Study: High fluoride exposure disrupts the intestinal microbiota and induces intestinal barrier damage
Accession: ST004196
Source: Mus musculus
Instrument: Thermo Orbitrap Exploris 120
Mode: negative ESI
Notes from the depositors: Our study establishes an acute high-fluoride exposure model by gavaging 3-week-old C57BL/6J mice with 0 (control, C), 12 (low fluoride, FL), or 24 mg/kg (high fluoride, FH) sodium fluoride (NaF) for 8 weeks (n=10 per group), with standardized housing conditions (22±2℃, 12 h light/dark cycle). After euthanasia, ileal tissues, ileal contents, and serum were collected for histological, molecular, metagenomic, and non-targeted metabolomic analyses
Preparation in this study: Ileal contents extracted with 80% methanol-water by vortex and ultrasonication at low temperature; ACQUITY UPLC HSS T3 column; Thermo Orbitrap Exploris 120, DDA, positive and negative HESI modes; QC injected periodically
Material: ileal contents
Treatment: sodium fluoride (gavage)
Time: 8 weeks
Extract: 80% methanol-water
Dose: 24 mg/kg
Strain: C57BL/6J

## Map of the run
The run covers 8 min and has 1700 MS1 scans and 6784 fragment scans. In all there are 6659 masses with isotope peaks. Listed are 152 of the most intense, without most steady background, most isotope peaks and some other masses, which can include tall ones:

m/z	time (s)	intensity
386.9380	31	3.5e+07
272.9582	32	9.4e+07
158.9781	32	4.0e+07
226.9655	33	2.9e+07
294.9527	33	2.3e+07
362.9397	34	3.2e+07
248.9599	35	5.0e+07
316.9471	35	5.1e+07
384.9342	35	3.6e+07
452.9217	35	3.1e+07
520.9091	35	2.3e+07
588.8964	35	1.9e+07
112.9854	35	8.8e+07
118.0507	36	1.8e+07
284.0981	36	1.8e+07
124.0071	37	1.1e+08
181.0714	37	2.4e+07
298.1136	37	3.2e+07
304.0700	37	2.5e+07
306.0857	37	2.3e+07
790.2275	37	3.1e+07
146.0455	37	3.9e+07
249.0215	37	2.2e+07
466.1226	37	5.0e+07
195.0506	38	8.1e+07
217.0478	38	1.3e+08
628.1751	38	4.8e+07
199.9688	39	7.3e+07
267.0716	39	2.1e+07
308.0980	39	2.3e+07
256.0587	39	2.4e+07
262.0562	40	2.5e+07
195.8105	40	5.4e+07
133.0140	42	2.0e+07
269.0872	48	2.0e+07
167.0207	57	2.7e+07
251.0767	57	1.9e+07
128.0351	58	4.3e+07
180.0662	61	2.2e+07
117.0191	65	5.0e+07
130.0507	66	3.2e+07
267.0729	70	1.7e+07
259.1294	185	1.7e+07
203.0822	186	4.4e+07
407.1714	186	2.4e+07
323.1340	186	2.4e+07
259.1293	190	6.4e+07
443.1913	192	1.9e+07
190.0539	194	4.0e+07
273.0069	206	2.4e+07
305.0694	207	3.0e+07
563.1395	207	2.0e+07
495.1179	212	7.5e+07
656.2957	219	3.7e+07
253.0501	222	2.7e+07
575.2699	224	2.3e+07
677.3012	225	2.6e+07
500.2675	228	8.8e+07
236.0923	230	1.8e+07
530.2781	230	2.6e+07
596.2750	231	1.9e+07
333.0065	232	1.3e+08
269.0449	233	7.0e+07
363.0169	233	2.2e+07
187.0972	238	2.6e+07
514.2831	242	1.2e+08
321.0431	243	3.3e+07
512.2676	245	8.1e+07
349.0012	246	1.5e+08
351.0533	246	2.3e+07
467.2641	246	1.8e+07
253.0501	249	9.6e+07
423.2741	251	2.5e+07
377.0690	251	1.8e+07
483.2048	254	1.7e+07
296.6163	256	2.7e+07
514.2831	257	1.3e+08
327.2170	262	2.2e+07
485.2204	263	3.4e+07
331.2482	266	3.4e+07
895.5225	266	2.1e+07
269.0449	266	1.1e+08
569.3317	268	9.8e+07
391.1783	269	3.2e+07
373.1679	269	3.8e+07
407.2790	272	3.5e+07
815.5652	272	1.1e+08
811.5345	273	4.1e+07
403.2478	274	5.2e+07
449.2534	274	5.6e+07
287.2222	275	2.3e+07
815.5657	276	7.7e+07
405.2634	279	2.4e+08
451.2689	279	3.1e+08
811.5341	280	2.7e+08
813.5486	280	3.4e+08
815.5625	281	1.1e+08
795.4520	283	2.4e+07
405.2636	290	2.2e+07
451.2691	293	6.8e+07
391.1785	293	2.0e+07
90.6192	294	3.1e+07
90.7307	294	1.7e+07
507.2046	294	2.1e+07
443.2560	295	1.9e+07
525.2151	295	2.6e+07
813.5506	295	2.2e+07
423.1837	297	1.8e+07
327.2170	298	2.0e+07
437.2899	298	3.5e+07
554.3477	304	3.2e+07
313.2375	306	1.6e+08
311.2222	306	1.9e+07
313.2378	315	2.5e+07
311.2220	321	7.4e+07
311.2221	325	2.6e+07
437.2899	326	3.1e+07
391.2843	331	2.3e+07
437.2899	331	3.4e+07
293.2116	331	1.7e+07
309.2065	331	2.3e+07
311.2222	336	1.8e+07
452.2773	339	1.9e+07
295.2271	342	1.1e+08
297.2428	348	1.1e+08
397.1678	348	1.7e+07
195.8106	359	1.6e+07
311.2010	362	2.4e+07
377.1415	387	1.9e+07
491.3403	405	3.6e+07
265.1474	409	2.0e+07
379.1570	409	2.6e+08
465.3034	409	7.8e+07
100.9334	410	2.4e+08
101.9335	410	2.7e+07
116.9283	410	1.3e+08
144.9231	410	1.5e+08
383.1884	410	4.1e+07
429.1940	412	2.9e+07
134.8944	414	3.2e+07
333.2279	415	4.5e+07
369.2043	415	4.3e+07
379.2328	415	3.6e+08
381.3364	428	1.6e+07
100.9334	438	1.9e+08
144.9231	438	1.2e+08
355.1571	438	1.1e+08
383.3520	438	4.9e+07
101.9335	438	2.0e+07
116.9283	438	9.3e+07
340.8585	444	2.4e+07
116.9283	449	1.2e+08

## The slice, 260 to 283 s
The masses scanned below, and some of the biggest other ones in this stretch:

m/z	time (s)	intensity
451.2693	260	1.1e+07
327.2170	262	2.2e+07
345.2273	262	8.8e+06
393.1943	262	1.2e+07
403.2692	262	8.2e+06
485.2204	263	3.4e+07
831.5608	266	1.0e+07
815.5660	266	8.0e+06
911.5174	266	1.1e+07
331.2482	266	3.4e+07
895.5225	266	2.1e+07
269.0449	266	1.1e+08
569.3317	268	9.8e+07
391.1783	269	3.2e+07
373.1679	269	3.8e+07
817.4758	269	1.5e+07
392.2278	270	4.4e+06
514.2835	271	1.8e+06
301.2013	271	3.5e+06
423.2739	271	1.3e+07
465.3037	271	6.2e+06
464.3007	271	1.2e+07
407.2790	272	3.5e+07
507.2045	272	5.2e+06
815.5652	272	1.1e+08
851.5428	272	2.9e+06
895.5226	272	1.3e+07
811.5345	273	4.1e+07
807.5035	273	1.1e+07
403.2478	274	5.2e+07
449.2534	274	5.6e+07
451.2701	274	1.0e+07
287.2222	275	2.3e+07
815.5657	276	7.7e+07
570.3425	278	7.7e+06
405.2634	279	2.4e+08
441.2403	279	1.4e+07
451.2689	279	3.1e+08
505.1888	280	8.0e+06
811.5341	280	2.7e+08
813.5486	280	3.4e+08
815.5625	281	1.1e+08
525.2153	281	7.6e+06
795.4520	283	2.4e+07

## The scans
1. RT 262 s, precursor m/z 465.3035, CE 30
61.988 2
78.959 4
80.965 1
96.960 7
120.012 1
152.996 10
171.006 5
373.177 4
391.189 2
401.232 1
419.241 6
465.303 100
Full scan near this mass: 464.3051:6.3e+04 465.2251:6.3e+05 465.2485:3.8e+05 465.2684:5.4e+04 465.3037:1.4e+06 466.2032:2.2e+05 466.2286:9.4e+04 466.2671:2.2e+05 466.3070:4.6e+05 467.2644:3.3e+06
Best ion formula, uncertain: C27H45O4S-.

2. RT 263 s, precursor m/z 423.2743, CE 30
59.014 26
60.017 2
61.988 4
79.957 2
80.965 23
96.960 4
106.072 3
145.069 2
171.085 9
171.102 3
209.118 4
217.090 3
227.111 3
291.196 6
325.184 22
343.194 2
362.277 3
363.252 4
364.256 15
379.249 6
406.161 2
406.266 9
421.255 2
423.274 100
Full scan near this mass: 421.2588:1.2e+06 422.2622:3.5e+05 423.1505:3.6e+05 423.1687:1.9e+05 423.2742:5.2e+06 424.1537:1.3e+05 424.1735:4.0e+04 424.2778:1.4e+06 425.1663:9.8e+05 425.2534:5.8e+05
Ion formula C24H39O6-; adduct and structure open. A better scan would help confirm this.

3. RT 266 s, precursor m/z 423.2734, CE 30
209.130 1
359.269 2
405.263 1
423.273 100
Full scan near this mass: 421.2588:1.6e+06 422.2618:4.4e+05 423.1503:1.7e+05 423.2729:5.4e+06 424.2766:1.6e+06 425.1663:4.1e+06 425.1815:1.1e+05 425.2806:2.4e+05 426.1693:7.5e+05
Best ion formula, uncertain: C24H39O6-. A better scan would help confirm this.

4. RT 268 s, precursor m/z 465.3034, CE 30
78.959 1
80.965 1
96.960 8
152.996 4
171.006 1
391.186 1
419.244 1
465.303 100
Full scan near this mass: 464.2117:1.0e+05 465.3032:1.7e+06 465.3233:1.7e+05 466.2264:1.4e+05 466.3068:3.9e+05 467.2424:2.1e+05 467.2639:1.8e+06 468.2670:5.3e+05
Best ion formula, uncertain: C26H42NO6-. The selected precursor is its M+1 isotope peak.

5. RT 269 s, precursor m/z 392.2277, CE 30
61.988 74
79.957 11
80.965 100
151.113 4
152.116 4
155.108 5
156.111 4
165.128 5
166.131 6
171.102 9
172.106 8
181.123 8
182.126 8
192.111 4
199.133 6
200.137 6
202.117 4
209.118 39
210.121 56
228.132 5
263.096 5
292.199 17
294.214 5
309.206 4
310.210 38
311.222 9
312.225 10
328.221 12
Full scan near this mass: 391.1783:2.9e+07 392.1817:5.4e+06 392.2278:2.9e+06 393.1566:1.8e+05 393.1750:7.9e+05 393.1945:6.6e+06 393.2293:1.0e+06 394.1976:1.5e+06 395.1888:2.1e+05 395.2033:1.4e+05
By mass alone: 171.102 C9H15O3-, 165.128 C11H17O-, 155.108 C9H15O2-. No formula scored well. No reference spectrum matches. The spectrum may be mixed.

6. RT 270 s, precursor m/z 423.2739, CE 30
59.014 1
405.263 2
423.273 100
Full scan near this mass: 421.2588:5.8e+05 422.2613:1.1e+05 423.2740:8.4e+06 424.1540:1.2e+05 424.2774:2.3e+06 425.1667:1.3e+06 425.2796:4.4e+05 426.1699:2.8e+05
Ion formula C24H39O6-; adduct and structure open.
Peak formulas, by exact mass:
- 59.014: C2H3O2-
- 405.263: C24H37O5-
- 423.273: C24H39O6- precursor

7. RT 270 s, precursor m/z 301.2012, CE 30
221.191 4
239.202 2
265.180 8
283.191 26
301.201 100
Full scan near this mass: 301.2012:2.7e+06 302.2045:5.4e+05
C16H29O5-; most likely C16H30O5 as [M-H]-. No structure assigned.
Peak formulas, by exact mass:
- 221.191: C15H25O-
- 239.202: C15H27O2-
- 265.180: C16H25O3-
- 283.191: C16H27O4-
- 301.201: C16H29O5- precursor
Candidates for C16H30O5 [M-H]-, with the chance of each:
- 5-hydroxyhexadecanedioic acid, O=C(O)CCCCCCCCCCC(O)CCCC(=O)O (0.10)
- 4-hydroxyhexadecanedioic acid, O=C(O)CCCCCCCCCCCC(O)CCC(=O)O (0.04)
- xi-8-Hydroxyhexadecanedioic acid, O=C(O)CCCCCCCC(O)CCCCCCC(=O)O (0.04)
- O=C(O)CCCCCCCCCC(O)CCCCC(=O)O (in silico) (0.04)
- xi-7-Hydroxyhexadecanedioic acid, O=C(O)CCCCCCCCC(O)CCCCCC(=O)O (0.03)
- something else (0.75)

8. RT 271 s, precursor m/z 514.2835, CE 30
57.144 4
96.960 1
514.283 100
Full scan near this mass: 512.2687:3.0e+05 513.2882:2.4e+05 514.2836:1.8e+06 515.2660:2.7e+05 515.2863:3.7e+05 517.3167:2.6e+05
Best ion formula, uncertain: C26H44NO7S-. A better scan would help confirm this.

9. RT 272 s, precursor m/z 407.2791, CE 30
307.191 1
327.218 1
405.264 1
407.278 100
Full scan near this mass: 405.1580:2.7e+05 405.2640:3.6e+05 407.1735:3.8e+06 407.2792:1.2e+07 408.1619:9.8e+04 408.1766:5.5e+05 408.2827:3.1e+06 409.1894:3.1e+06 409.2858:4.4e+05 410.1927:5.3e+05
Ion formula C24H39O5-; adduct and structure open. May be an in-source fragment.
Peak formulas, by exact mass:
- 307.191: C18H27O4-
- 327.218: C18H31O5-
- 407.278: C24H39O5- precursor

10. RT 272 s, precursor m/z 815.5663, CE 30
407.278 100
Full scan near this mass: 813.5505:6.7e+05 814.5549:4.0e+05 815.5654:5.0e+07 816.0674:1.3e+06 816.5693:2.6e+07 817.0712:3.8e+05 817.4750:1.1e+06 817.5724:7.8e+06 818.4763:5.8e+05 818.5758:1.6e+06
Ion formula C48H79O10-; adduct and structure open.

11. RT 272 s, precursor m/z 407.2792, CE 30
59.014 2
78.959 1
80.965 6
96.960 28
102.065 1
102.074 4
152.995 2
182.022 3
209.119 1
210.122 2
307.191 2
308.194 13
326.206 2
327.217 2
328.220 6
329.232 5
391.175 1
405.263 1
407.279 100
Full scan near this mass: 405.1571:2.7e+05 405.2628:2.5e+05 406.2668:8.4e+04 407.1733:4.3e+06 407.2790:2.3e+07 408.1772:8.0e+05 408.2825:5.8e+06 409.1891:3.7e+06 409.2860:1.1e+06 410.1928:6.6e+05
Ion formula C24H39O5-; adduct and structure open. A better scan would help confirm this.

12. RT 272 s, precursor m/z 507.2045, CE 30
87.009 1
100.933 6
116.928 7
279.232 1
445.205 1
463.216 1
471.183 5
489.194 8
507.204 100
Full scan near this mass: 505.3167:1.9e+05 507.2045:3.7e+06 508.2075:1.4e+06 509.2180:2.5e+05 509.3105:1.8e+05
Precursor loses H2O to 489.194, 2 H2O to 471.183. By mass alone: 87.009 C3H3O3-. No formula scored well. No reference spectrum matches.

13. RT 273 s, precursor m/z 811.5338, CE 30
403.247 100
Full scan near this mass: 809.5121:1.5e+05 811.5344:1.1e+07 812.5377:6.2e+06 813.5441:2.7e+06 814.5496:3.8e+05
Ion formula C48H75O10-; adduct and structure open. A better scan would help confirm this.

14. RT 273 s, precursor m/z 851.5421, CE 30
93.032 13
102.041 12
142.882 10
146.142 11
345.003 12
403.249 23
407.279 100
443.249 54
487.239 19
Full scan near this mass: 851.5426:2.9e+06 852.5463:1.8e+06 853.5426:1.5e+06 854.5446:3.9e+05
Ion formula C48H80ClO10-; adduct and structure open. Another ion of the same compound would help confirm this.
Peak formulas, by exact mass:
- 403.249: C24H35O5-
- 407.279: C24H39O5-
- 443.249: C31H36Cl-

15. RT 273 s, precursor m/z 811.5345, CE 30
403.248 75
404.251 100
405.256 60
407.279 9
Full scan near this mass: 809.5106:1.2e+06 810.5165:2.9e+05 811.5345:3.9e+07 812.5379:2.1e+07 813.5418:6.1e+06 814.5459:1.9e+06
Best ion formula, uncertain: C48H75O10-. Likely class: Steroids and steroid derivatives.
Peak formulas, by exact mass:
- 403.248: C24H35O5-
- 404.251: C31H32-•
- 407.279: C24H39O5-
Candidates for C24H38O5 [2M-H]-, with the chance of each:
- 7-Ketodeoxycholic acid, CC(CCC(=O)O)C1CCC2C3C(=O)CC4CC(O)CCC4(C)C3CC(O)C12C (0.27)
- 3alpha,6beta,7beta-Trihydroxy-5beta-chol-22-en-24-oic Acid, CC(C=CC(=O)O)C1CCC2C3C(O)C(O)C4CC(O)CCC4(C)C3CCC12C (0.08)
- something else (0.65)

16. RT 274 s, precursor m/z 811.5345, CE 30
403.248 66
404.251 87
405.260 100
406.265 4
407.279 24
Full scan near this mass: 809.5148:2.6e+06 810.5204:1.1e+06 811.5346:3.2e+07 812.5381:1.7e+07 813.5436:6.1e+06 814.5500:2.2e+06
Best ion formula, uncertain: C48H75O10-. Likely class: Steroids and steroid derivatives.
Peak formulas, by exact mass:
- 403.248: C24H35O5-
- 404.251: C31H32-•
- 407.279: C24H39O5-

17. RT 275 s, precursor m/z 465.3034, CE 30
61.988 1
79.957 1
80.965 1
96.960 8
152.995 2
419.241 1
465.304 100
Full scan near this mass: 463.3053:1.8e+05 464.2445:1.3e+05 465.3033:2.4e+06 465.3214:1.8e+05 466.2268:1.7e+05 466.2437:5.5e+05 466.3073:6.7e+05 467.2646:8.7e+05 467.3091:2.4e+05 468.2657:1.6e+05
Best ion formula, uncertain: C26H42NO6-. The selected precursor is its M+1 isotope peak.

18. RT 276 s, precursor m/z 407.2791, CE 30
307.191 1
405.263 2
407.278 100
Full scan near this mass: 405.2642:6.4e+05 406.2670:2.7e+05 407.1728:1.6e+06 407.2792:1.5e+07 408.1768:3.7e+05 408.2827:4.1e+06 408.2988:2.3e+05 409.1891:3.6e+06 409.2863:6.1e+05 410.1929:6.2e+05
Appears at about the same time as scan 16, which has this ion among its fragments, so it may be a piece formed before the scan. Without that clue: Ion formula C24H39O5-; adduct and structure open. May be an in-source fragment.

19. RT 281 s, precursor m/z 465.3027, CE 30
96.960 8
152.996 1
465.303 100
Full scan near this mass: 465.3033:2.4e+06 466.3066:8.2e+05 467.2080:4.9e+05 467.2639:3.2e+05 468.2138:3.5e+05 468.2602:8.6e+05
[M-H]- of C27H46O4S; probably cholesterol sulfate, CC(C)CCCC(C)C1CCC2C3CC=C4CC(OS(=O)(=O)O)CCC4(C)C3CCC12C or a near isomer. Likely class: Steroids and steroid derivatives.
Peak formulas, by exact mass:
- 96.960: HO4S-
- 465.303: C27H45O4S- precursor
Candidates for C27H46O4S [M-H]-, with the chance of each:
- cholesterol sulfate, CC(C)CCCC(C)C1CCC2C3CC=C4CC(OS(=O)(=O)O)CCC4(C)C3CCC12C (0.36)
- CC(CCC(C)(C)C)C1CCC2C3CC=C4CC(OS(=O)(=O)O)CCC4(C)C3CCC12C (0.11)
- CC(C)CCCC(C)C1CC2C3CC=C4CC(OS(=O)(=O)O)CCC4(C)C3CCC2(C)C1 (0.04)
- something else (0.49)

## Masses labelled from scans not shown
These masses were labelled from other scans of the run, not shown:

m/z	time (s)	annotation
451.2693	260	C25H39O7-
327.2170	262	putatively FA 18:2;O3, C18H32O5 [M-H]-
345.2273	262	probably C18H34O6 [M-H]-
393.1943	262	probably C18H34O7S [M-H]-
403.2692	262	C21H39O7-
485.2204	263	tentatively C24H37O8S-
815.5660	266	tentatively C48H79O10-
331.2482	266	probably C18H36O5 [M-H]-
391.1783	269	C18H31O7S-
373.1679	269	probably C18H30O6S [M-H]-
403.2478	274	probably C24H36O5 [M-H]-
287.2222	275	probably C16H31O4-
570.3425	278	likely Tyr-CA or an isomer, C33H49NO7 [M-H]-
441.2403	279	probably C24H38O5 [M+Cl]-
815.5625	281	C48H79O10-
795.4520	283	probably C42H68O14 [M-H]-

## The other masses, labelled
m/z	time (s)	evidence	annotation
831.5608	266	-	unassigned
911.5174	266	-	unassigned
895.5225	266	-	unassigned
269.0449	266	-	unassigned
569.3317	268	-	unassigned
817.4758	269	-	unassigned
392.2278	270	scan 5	unassigned
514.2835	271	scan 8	tentatively C26H44NO7S-
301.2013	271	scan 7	probably C16H30O5 [M-H]-
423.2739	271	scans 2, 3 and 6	probably C24H39O6-
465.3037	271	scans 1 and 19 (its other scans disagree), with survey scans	probably an isotope peak of 464.3007, and not the ion that its scan alone suggests
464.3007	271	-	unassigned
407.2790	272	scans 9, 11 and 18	C24H39O5-
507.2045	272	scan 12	unassigned
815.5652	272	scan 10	probably C48H79O10-
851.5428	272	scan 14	probably C48H80ClO10-
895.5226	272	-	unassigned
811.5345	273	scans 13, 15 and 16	probably C48H75O10-
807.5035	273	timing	probably [2M-H]- of the molecule that gives 403.2478 (C24H36O5)
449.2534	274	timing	probably [M+HCOO]- of the molecule that gives 403.2478 (C24H36O5)
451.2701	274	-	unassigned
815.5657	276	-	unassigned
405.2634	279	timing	probably [M-H]- of the molecule that gives 441.2403 (C24H38O5)
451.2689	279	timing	probably [M+HCOO]- of the molecule that gives 441.2403 (C24H38O5)
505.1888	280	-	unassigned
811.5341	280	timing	probably [2M-H]- of the molecule that gives 441.2403 (C24H38O5)
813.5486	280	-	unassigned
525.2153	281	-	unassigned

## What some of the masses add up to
- At 274 s, 3 masses probably come from one molecule, C24H36O5: 403.2478 [M-H]-, 449.2534 [M+HCOO]- and 807.5035 [2M-H]-.
- At 279 s, 4 masses probably come from one molecule, C24H38O5: 441.2403 [M+Cl]-, 405.2634 [M-H]-, 451.2689 [M+HCOO]- and 811.5341 [2M-H]-.